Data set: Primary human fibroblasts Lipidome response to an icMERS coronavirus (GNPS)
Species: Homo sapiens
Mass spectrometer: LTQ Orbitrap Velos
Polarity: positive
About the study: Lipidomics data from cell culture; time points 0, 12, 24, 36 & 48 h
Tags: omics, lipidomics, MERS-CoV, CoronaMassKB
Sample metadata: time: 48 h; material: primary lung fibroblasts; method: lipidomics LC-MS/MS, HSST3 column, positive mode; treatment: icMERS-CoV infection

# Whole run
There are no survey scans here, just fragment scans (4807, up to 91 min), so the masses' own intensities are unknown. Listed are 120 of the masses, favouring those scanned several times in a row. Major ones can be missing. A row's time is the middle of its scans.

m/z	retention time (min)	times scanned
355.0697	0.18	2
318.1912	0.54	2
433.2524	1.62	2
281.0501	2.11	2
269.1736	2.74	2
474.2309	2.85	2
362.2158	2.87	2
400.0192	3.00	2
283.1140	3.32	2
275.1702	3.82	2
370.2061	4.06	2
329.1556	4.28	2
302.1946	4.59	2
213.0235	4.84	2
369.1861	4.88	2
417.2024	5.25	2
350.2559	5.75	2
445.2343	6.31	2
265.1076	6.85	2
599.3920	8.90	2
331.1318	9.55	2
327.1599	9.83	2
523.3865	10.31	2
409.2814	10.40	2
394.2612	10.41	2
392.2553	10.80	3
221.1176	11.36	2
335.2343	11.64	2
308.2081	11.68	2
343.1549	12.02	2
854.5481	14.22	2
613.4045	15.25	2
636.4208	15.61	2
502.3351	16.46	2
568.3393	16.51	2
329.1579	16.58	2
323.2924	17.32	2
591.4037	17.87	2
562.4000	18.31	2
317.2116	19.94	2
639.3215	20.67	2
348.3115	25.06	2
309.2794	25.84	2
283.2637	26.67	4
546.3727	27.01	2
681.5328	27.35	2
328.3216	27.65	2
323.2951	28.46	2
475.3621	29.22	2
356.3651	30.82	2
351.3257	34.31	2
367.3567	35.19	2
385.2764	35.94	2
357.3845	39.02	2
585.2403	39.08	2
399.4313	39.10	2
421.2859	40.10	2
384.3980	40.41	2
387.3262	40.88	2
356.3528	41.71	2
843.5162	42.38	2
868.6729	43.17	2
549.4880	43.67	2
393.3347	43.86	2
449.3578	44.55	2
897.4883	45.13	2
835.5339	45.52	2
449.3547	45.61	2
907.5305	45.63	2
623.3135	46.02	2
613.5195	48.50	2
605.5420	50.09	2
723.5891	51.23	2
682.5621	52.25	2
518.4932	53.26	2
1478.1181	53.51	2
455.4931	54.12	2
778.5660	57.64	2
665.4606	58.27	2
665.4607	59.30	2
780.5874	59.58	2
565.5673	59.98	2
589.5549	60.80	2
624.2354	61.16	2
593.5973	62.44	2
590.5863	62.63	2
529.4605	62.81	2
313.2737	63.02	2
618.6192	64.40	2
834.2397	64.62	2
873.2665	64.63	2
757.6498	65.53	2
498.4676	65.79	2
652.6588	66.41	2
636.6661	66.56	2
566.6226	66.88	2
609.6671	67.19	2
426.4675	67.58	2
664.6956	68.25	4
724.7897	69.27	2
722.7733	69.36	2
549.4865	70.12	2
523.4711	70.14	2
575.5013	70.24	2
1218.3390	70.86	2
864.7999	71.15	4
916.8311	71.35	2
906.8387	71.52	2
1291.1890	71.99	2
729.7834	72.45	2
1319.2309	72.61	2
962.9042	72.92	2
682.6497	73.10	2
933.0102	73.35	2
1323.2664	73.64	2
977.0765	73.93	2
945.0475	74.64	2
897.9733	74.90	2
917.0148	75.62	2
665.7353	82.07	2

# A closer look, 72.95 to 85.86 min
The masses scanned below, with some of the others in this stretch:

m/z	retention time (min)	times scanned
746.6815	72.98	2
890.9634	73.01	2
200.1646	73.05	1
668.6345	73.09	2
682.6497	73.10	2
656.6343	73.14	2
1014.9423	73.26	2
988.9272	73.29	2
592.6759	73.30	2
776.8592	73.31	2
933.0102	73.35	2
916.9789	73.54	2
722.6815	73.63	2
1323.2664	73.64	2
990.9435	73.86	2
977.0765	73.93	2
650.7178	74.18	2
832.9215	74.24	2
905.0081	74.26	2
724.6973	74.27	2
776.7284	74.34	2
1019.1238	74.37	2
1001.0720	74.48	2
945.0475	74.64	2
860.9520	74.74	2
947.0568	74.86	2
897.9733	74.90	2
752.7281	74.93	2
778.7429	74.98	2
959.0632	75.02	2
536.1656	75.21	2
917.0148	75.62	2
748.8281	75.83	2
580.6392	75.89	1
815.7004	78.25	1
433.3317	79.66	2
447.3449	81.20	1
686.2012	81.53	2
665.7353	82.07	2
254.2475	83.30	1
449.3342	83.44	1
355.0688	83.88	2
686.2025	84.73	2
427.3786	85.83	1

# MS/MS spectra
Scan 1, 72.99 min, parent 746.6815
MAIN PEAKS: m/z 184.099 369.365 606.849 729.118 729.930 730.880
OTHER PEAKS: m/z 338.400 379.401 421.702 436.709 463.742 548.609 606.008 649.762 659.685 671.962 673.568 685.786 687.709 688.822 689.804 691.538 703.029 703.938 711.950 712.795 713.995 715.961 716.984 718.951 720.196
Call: Best ion formula, uncertain: C51H88NO2+. A better scan would help confirm this.

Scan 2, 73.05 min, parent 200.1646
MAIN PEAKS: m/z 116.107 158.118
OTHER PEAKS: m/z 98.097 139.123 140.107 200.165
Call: Ion C11H22NO2+, likely [M+H]+ of C11H21NO2; structure open. (p = 0.74).
Fragment ions:
  98.097 C6H12N+
  116.107 C6H14NO+
  140.107 C8H14NO+
  158.118 C8H16NO2+
  200.165 C11H22NO2+ (precursor)

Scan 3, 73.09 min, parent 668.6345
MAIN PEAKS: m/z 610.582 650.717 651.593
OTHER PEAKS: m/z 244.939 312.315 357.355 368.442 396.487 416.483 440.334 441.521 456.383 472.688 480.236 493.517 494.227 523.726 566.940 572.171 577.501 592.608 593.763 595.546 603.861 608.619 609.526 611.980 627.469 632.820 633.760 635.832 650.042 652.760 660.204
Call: Best ion formula, uncertain: C45H82NO2+. A better scan would help confirm this.

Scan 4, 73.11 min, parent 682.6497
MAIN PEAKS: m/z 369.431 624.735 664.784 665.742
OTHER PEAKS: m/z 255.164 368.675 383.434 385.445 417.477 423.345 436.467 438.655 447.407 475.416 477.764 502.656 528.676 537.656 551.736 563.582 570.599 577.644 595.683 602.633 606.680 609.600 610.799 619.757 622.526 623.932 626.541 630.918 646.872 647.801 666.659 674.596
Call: Best ion formula, uncertain: C46H84NO2+. A better scan would help confirm this.

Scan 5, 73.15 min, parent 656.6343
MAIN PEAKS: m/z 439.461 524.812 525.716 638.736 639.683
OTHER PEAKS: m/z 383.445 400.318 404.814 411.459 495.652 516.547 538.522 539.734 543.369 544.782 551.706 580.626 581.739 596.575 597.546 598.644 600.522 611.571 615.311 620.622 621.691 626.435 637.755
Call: Best ion formula, uncertain: C44H82NO2+. A better scan would help confirm this.

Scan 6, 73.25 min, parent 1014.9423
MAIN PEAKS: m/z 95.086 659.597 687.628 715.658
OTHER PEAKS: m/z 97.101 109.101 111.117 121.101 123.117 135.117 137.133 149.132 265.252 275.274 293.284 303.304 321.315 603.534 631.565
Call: [M+NH4]+ of TG 62:3, C65H120O6 (rule-based lipid annotation).
Fragment ions:
  95.086 C7H11+
  97.101 C7H13+
  109.101 C8H13+
  111.117 C8H15+
  121.101 C9H13+
  123.117 C9H15+
  135.117 C10H15+
  137.133 C10H17+
  149.132 C11H17+
  265.252 C18H33O+
  275.274 C20H35+
  293.284 C20H37O+
  303.304 C22H39+
  321.315 C22H41O+
  603.534 C39H71O4+
  631.565 C41H75O4+
  659.597 C43H79O4+
  687.628 C45H83O4+
  715.658 C47H87O4+

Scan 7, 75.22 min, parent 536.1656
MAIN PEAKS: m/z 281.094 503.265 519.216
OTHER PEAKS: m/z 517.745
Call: Likely siloxane background ion. A better scan would help confirm this. (p = 0.93)

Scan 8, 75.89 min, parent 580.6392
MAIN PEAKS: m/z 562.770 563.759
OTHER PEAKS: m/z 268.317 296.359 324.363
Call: Best ion formula, uncertain: C39H82NO+.

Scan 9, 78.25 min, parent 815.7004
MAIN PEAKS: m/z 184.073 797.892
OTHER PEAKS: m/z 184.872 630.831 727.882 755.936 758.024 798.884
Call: Level 3: SM 42:1;O2 | C47H95N2O6P | [M+H]+.
Fragment ions:
  184.073 C5H15NO4P+

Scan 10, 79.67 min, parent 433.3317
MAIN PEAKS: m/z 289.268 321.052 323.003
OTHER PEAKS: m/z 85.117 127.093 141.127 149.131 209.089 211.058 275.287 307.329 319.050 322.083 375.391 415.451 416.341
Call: Best ion formula, uncertain: C27H45O4+. Some main peaks are unassigned, so the spectrum may be mixed.

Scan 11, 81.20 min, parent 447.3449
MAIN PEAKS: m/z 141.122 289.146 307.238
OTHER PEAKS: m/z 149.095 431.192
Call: Best ion formula, uncertain: C28H47O4+. A better scan would help confirm this. Some main peaks are unassigned, so the spectrum may be mixed.

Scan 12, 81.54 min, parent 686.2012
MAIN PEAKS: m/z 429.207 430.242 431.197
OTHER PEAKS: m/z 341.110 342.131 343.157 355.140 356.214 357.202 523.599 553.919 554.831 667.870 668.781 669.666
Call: Likely siloxane background ion. A better scan would help confirm this. (p = 0.93)

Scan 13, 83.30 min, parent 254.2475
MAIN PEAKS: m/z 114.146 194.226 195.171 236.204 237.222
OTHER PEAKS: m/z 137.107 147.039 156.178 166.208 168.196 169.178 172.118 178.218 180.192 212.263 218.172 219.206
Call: Best ion formula, uncertain: C16H32NO+. Some main peaks are unassigned, so the spectrum may be mixed.

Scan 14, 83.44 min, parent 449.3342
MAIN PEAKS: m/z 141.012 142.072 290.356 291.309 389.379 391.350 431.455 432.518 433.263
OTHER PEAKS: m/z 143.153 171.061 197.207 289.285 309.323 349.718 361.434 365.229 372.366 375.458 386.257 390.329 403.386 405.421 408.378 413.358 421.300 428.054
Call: Mass differences fit C2H4 to 421.300, HCl to 413.358. Low-mass fragments fit 143.153 C8H19N2+.

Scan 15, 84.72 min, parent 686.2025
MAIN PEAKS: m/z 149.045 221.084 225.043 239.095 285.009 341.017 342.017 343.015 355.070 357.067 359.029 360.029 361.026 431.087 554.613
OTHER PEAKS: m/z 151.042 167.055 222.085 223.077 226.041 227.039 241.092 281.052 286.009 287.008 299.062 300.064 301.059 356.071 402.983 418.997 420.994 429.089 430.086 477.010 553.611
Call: Likely siloxane background ion. (p = 0.95)

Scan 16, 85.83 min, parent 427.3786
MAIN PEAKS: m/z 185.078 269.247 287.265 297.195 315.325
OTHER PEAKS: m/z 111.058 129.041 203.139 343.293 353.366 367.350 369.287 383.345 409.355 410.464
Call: Best ion formula, uncertain: C26H51O4+. (p = 0.55). Likely class: Fatty Acyls.
Fragment ions:
  269.247 C17H33O2+
  315.325 C20H43O2+

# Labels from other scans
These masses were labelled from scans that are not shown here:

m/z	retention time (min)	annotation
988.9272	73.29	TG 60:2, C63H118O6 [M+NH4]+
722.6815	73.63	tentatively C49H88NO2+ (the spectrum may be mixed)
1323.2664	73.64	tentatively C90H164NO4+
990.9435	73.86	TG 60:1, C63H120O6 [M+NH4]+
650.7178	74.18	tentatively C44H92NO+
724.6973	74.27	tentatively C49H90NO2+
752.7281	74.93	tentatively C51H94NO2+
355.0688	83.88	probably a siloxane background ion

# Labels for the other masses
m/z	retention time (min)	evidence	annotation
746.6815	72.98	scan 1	tentatively C51H88NO2+
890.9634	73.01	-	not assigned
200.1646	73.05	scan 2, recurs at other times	probably C11H21NO2 [M+H]+ (perhaps background, or a peak's tail)
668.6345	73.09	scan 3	tentatively C45H82NO2+
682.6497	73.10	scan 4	tentatively C46H84NO2+
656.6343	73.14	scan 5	tentatively C44H82NO2+
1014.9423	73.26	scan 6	TG 62:3, C65H120O6 [M+NH4]+
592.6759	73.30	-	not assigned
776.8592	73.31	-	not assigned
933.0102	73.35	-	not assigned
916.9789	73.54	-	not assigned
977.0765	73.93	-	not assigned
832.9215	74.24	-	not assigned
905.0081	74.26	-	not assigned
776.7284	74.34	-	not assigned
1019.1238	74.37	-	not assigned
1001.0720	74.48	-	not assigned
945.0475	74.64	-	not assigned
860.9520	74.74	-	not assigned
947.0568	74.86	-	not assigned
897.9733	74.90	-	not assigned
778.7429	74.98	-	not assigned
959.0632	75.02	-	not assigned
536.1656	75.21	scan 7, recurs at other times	probably a siloxane background ion (perhaps background, or a peak's tail)
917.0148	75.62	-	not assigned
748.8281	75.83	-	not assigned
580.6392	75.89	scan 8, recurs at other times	tentatively C39H82NO+ (perhaps background, or a peak's tail)
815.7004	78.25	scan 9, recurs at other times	SM 42:1;O2, C47H95N2O6P [M+H]+ (perhaps background, or a peak's tail)
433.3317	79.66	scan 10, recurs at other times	tentatively C27H45O4+ (the spectrum may be mixed) (perhaps background, or a peak's tail)
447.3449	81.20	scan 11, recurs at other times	tentatively C28H47O4+ (the spectrum may be mixed) (perhaps background, or a peak's tail)
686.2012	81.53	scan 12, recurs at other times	probably a siloxane background ion (perhaps background, or a peak's tail)
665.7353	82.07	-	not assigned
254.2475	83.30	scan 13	tentatively C16H32NO+ (the spectrum may be mixed)
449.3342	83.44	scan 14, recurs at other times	not assigned (perhaps background, or a peak's tail)
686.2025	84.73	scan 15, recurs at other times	probably a siloxane background ion (perhaps background, or a peak's tail)
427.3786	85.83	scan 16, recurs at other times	tentatively C26H51O4+ (perhaps background, or a peak's tail)